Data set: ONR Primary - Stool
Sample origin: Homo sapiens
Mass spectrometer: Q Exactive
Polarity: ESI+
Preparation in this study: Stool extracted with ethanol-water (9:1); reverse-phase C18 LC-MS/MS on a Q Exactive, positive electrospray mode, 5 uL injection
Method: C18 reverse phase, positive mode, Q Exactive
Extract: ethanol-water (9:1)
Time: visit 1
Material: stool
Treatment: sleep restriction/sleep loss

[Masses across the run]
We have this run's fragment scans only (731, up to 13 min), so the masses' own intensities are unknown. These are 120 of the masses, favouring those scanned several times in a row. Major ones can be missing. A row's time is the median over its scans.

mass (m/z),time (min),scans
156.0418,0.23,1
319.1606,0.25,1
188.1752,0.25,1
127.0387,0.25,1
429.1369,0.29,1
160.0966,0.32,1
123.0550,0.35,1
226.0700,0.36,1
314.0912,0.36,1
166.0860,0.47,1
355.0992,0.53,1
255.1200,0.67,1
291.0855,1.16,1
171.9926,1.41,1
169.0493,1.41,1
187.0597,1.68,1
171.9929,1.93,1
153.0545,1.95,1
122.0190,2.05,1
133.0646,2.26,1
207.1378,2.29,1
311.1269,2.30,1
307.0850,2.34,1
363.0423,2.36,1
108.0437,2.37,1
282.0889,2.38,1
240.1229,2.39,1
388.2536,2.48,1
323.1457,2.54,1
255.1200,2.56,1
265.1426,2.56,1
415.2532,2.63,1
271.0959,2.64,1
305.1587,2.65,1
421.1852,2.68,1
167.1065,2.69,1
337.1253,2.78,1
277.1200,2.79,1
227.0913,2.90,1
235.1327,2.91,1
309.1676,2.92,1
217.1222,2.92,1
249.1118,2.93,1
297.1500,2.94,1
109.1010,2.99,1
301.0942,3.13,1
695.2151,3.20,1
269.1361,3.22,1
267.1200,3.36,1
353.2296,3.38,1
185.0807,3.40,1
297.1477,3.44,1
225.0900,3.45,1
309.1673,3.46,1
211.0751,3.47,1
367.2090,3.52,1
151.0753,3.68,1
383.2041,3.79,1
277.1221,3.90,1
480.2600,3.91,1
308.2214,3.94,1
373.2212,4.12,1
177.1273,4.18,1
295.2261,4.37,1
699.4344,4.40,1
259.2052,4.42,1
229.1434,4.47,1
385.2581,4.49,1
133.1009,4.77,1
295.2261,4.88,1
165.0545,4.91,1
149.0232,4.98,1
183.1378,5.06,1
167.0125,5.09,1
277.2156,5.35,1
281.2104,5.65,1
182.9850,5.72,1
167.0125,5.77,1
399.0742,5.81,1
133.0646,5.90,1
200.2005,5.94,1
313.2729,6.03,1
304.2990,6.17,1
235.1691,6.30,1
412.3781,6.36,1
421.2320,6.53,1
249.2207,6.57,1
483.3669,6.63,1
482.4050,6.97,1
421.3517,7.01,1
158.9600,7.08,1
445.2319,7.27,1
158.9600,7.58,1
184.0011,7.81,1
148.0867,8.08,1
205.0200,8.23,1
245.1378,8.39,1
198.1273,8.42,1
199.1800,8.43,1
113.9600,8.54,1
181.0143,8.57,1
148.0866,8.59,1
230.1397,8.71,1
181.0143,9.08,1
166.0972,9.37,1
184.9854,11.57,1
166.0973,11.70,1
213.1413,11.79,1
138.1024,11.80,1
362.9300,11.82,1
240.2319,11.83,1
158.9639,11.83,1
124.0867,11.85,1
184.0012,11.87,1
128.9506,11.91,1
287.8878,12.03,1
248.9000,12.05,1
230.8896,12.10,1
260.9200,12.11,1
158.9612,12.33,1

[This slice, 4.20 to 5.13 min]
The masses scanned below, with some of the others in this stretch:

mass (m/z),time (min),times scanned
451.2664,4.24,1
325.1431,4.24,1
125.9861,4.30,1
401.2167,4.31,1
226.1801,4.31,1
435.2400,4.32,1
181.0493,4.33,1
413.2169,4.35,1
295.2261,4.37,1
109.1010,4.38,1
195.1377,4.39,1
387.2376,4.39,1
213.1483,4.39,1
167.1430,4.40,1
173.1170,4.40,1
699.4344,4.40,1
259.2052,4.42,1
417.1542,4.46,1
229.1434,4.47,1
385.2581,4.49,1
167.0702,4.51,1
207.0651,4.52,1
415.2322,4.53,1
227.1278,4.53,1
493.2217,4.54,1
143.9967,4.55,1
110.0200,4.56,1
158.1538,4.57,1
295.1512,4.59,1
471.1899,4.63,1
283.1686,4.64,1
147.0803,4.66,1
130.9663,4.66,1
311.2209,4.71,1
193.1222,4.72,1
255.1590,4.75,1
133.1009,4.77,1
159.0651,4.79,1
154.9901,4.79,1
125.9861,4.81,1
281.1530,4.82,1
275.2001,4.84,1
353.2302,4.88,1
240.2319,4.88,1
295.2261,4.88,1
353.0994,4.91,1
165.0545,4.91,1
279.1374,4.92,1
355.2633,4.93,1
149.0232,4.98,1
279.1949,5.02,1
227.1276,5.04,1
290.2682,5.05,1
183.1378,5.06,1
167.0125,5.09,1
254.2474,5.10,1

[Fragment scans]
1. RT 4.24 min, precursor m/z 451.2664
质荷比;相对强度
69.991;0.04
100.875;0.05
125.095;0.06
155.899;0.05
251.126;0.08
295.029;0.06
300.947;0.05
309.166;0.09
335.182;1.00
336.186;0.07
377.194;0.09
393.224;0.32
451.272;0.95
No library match. Formula candidates: C23H40NaO7+ 0.38.

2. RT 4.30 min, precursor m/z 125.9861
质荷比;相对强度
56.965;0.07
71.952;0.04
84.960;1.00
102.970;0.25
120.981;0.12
Likely calcium adduct ion: CaC3H4NO2+. Estimated probability 0.65.

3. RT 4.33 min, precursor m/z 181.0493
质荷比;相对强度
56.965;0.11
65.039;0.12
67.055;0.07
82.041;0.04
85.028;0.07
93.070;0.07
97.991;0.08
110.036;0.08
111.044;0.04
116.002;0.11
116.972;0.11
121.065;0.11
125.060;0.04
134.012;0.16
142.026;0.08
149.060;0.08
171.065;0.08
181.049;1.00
The ion is C9H9O4+. Estimated probability 0.93.
Peak assignments: 65.039 C5H5+; 67.055 C5H7+; 85.028 C4H5O2+; 93.070 C7H9+; 110.036 C6H6O2+•; 111.044 C6H7O2+; 125.060 C7H9O2+; 142.026 C6H6O4+•; 181.049 C9H9O4+ (precursor)

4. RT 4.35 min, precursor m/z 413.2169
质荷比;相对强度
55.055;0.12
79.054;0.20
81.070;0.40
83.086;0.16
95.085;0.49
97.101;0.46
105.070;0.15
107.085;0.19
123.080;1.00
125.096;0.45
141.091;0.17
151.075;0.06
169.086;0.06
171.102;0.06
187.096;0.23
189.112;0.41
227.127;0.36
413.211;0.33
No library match. Formula candidates: C21H33O8+ 0.85. The first would be C21H32O8 as [M+H]+. Under C21H33O8+: assigned ions: 227.127 C12H19O4+, 189.112 C9H17O4+, 187.096 C9H15O4+, 171.102 C9H15O3+, 169.086 C9H13O3+, 151.075 C9H11O2+, 141.091 C8H13O2+, 125.096 C8H13O+, 123.080 C8H11O+, 107.085 C8H11+, 105.070 C8H9+, 97.101 C7H13+, 95.085 C7H11+, 83.086 C6H11+, 81.070 C6H9+, 79.054 C6H7+, 55.055 C4H7+.

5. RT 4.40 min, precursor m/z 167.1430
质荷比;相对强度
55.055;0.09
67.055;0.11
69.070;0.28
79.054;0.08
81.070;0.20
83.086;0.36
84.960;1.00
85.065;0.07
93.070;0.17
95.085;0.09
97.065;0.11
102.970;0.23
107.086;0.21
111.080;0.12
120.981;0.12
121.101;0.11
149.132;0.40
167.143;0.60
The ion is C11H19O+. Estimated probability 1.00.
Peak assignments: 55.055 C4H7+; 67.055 C5H7+; 69.070 C5H9+; 79.054 C6H7+; 81.070 C6H9+; 83.086 C6H11+; 85.065 C5H9O+; 93.070 C7H9+; 95.085 C7H11+; 97.065 C6H9O+; 107.086 C8H11+; 111.080 C7H11O+; 121.101 C9H13+; 149.132 C11H17+; 167.143 C11H19O+ (precursor)

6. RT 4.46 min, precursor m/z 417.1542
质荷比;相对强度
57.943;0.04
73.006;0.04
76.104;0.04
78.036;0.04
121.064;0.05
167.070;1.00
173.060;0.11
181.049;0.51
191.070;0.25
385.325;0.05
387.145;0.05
Tentatively Ciwujiatone, COc1cc(C(=O)C2COC(c3cc(OC)c(O)c(OC)c3)C2CO)cc(OC)c1O (C22H26O9, [M+H-H2O]+). Estimated probability 0.58.
Peak assignments: 121.064 C8H9O+; 167.070 C9H11O3+; 173.060 C11H9O2+; 181.049 C9H9O4+; 191.070 C11H11O3+
Structure candidates for C22H26O9 [M+H-H2O]+, most likely first: Ciwujiatone, COc1cc(C(=O)C2COC(c3cc(OC)c(O)c(OC)c3)C2CO)cc(OC)c1O 0.58; COc1cc(C2OCC3C2COC3(O)c2cc(OC)c(O)c(OC)c2)cc(OC)c1O (in silico) 0.03; none of these 0.39

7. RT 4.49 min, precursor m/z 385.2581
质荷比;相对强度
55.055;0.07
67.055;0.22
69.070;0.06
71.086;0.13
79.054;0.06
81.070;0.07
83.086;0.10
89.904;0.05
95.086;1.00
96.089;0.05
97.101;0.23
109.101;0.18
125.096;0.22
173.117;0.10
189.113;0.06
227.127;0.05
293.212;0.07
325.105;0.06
Tentative composition C21H37O6+. This ion alone may not settle the call. Estimated probability 0.85.
Peak assignments: 55.055 C4H7+; 67.055 C5H7+; 69.070 C5H9+; 71.086 C5H11+; 79.054 C6H7+; 81.070 C6H9+; 83.086 C6H11+; 95.086 C7H11+; 97.101 C7H13+; 109.101 C8H13+; 125.096 C8H13O+; 173.117 C9H17O3+; 189.113 C9H17O4+; 293.212 C18H29O3+

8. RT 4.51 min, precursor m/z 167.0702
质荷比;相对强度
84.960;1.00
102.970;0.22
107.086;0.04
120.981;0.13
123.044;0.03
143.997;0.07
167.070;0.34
The ion is C9H11O3+. This scan alone may not settle the call. Some main peaks are unassigned, so the spectrum may be mixed.

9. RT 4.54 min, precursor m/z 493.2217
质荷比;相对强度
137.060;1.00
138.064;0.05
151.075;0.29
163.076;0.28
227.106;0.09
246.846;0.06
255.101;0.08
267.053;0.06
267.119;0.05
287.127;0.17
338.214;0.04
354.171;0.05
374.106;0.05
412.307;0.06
Tentative composition C29H33O7+. Estimated probability 0.81.
Peak assignments: 137.060 C8H9O2+; 151.075 C9H11O2+; 163.076 C10H11O2+; 227.106 C15H15O2+; 255.101 C16H15O3+; 287.127 C17H19O4+

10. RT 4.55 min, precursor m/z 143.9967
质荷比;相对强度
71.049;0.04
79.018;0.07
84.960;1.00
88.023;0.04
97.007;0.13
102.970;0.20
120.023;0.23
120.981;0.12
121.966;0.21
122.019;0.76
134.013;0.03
Likely inorganic or metal-containing ion. This scan alone may not settle the call. Estimated probability 0.78.

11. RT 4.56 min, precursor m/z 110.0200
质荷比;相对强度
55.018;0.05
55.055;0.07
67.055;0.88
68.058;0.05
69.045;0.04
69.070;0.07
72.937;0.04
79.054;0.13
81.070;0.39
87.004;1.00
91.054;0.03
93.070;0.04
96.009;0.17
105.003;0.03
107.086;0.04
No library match. No confident formula.

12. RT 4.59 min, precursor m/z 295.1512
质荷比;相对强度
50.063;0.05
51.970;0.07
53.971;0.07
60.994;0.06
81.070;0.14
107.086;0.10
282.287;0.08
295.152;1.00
The ion is C14H24NaO5+. This ion alone may not settle the call.

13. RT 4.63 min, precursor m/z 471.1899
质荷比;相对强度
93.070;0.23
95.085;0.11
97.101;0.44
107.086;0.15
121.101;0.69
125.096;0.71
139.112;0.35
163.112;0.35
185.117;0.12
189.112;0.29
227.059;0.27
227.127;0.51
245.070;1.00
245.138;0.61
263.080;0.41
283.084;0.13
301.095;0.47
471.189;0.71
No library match. Formula candidates: C20H31N4O7S+ 0.16. Small ions: 163.112 C11H15O+, 139.112 C9H15O+, 125.096 C8H13O+, 121.101 C9H13+, 107.086 C8H11+, 97.101 C7H13+, 95.085 C7H11+, 93.070 C7H9+.

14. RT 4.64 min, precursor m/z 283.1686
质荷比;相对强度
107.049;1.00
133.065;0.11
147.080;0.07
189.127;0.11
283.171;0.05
The ion is C19H23O2+. Estimated probability 1.00.
Peak assignments: 107.049 C7H7O+; 133.065 C9H9O+; 147.080 C10H11O+; 189.127 C13H17O+; 283.171 C19H23O2+ (precursor)
Structure candidates for C19H24O3 [M+H-H2O]+, most likely first: Centrolobol, Oc1ccc(CCCCC(O)CCc2ccc(O)cc2)cc1 0.10; none of these 0.90

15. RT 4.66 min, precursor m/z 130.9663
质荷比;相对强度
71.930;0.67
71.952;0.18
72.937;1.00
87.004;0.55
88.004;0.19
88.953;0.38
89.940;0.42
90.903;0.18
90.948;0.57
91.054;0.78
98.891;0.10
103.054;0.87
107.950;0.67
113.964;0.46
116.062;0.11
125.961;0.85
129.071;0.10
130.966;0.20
Likely inorganic or metal-containing ion. Estimated probability 0.80.

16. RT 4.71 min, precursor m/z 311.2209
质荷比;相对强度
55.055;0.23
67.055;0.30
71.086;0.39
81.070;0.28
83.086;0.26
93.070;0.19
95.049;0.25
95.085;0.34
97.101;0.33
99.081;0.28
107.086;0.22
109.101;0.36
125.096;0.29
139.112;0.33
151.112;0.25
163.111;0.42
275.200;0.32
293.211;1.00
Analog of FA 18:3;O; mass difference +15.9949, +O. Likely C18H30O4, observed as [M+H]+. The scaffold is a hypothesis.
Peak assignments: 55.055 C4H7+; 67.055 C5H7+; 71.086 C5H11+; 81.070 C6H9+; 83.086 C6H11+; 93.070 C7H9+; 95.049 C6H7O+; 95.085 C7H11+; 97.101 C7H13+; 99.081 C6H11O+; 107.086 C8H11+; 109.101 C8H13+; 125.096 C8H13O+; 139.112 C9H15O+; 151.112 C10H15O+; 163.111 C11H15O+; 293.211 C18H29O3+

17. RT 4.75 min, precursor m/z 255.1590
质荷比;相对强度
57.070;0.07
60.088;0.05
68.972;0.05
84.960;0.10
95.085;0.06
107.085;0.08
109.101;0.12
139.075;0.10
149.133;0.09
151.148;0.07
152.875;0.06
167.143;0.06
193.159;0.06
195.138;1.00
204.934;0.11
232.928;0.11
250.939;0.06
C14H23O4+; most likely C14H22O4 as [M+H]+. No structure assigned. Estimated probability 0.89.
Peak assignments: 57.070 C4H9+; 95.085 C7H11+; 107.085 C8H11+; 109.101 C8H13+; 139.075 C8H11O2+; 149.133 C11H17+; 151.148 C11H19+; 167.143 C11H19O+; 193.159 C13H21O+; 195.138 C12H19O2+

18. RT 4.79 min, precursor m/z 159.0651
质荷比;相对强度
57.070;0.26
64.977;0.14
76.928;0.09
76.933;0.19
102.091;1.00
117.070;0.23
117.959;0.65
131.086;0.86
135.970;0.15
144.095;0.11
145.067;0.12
Tentative composition C7H11O4+. The call may need more than this one scan.

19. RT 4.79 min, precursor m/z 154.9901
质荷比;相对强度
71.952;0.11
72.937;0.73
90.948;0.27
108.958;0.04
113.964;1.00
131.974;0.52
Likely inorganic or metal-containing ion. Estimated probability 0.80.

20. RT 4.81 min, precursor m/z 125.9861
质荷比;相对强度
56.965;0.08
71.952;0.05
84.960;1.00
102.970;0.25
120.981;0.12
Likely calcium adduct ion: CaC3H4NO2+. Estimated probability 0.65.

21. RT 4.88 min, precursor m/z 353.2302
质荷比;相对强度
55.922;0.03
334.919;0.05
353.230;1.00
Tentative composition C20H33O5+. This scan alone may not settle the call.

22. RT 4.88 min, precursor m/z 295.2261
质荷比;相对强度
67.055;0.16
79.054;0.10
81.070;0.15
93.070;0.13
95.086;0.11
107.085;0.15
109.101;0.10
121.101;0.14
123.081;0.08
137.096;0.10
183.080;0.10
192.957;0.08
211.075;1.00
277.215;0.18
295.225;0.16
The ion is C18H31O3+.

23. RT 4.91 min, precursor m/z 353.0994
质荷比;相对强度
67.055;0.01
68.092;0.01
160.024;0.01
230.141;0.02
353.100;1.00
Tentative composition C18H18NaO6+. This scan alone may not settle the call.

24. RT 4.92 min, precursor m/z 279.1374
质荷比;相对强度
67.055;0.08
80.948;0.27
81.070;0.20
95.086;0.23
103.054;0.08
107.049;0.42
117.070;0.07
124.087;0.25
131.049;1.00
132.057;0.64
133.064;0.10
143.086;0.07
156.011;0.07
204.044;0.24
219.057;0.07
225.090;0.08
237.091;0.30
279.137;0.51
Tentative composition C19H19O2+. This ion alone may not settle the call. Estimated probability 0.80.
Peak assignments: 67.055 C5H7+; 81.070 C6H9+; 95.086 C7H11+; 103.054 C8H7+; 107.049 C7H7O+; 117.070 C9H9+; 131.049 C9H7O+; 132.057 C9H8O+•; 133.064 C9H9O+; 143.086 C11H11+; 225.090 C15H13O2+; 237.091 C16H13O2+; 279.137 C19H19O2+ (precursor)

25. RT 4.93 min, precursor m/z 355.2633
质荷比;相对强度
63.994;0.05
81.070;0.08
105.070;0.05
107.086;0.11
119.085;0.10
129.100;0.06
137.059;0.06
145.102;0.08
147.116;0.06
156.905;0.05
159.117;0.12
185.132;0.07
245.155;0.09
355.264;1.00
Tentative composition C24H35O2+. This scan alone may not settle the call. Estimated probability 0.85.
Peak assignments: 63.994 C4O+•; 81.070 C6H9+; 105.070 C8H9+; 107.086 C8H11+; 119.085 C9H11+; 137.059 C8H9O2+; 147.116 C11H15+; 159.117 C12H15+; 185.132 C14H17+; 355.264 C24H35O2+ (precursor)
Structure candidates for C24H38O4 [M+H-2H2O]+, most likely first: Apocholic acid, CC(CCC(=O)O)C1CCC2=C3CCC4CC(O)CCC4(C)C3CC(O)C21C 0.27; CC(CCC(=O)O)C1CCC2C3C(O)CC4CCC=CC4(C)C3CC(O)C12C 0.09; none of these 0.64

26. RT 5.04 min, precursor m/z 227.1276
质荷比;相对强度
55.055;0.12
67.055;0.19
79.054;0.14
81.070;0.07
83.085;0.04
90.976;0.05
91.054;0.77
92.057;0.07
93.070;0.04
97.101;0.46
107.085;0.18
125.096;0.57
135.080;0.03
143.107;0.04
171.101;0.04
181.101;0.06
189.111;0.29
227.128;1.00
The ion is C12H19O4+. Estimated probability 0.99.
Peak assignments: 55.055 C4H7+; 67.055 C5H7+; 79.054 C6H7+; 81.070 C6H9+; 83.085 C6H11+; 91.054 C7H7+; 93.070 C7H9+; 97.101 C7H13+; 107.085 C8H11+; 125.096 C8H13O+; 135.080 C9H11O+; 143.107 C8H15O2+; 171.101 C9H15O3+; 189.111 C9H17O4+; 227.128 C12H19O4+ (precursor)

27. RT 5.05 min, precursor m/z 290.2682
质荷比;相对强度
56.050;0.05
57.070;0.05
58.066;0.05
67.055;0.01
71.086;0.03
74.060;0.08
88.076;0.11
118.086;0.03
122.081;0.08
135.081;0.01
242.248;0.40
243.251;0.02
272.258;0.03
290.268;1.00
C16H36NO3+; most likely C16H35NO3 as [M+H]+. No structure assigned. Estimated probability 0.90. Likely class: Organonitrogen compounds.
Peak assignments: 56.050 C3H6N+; 57.070 C4H9+; 58.066 C3H8N+; 71.086 C5H11+; 74.060 C3H8NO+; 88.076 C4H10NO+; 118.086 C5H12NO2+; 122.081 C4H12NO3+; 242.248 C15H32NO+; 272.258 C16H34NO2+; 290.268 C16H36NO3+ (precursor)
Structure candidates for C16H35NO3 [M+H]+, most likely first: N,N-bis(2-hydroxyethyl)dodecan-1-amine oxide, CCCCCCCCCCCC[N+]([O-])(CCO)CCO 0.49; none of these 0.51

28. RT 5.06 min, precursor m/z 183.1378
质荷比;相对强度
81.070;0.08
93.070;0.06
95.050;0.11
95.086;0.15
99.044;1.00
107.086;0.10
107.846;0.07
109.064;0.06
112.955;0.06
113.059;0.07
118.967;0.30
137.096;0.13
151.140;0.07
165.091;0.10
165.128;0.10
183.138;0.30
The ion is C11H19O2+. Estimated probability 1.00.
Peak assignments: 81.070 C6H9+; 93.070 C7H9+; 95.050 C6H7O+; 95.086 C7H11+; 99.044 C5H7O2+; 107.086 C8H11+; 109.064 C7H9O+; 113.059 C6H9O2+; 137.096 C9H13O+; 165.128 C11H17O+; 183.138 C11H19O2+ (precursor)

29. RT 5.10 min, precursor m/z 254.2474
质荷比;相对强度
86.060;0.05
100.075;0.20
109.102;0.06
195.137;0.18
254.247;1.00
The ion is C16H32NO+. Estimated probability 0.98.
Peak assignments: 86.060 C4H8NO+; 100.075 C5H10NO+; 109.102 C8H13+; 254.247 C16H32NO+ (precursor)

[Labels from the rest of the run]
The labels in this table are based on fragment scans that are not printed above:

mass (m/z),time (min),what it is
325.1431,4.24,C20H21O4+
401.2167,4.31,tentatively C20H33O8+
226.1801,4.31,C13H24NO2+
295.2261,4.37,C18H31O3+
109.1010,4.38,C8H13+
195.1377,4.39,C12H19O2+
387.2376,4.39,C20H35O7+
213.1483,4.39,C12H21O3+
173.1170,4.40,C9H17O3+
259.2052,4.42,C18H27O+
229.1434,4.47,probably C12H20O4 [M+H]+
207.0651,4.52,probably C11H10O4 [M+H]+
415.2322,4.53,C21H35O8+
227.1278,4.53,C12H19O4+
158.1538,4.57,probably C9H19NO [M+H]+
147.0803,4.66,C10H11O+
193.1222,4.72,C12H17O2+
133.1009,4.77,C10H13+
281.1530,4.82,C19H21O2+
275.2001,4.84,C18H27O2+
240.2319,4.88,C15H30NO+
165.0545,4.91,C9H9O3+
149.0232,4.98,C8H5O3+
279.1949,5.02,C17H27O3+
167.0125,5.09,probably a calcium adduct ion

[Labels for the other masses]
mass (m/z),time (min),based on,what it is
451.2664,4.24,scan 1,no label
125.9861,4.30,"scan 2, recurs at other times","probably a calcium adduct ion (perhaps background, or a peak's tail)"
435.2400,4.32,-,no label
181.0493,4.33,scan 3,C9H9O4+
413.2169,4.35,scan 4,no label
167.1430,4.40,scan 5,C11H19O+
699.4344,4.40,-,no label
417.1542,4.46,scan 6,"tentatively Ciwujiatone, C22H26O9 [M+H-H2O]+"
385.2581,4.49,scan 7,tentatively C21H37O6+
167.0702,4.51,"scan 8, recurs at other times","probably C9H11O3+ (the spectrum may be mixed) (perhaps background, or a peak's tail)"
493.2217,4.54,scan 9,tentatively C29H33O7+
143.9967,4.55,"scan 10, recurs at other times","probably an inorganic or metal-containing ion (perhaps background, or a peak's tail)"
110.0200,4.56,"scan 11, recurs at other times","no label (perhaps background, or a peak's tail)"
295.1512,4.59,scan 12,probably C14H24NaO5+
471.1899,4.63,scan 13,no label
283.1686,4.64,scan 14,C19H23O2+
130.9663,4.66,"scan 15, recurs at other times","probably an inorganic or metal-containing ion (perhaps background, or a peak's tail)"
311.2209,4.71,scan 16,probably C18H30O4 [M+H]+
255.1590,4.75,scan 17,probably C14H22O4 [M+H]+
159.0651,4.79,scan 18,tentatively C7H11O4+
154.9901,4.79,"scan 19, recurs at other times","probably an inorganic or metal-containing ion (perhaps background, or a peak's tail)"
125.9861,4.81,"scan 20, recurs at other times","probably a calcium adduct ion (perhaps background, or a peak's tail)"
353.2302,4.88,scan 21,tentatively C20H33O5+
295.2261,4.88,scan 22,probably C18H31O3+
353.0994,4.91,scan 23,tentatively C18H18NaO6+
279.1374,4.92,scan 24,tentatively C19H19O2+
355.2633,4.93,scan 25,tentatively C24H35O2+
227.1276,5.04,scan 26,C12H19O4+
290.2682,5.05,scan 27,probably C16H35NO3 [M+H]+
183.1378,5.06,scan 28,C11H19O2+
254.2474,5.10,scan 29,C16H32NO+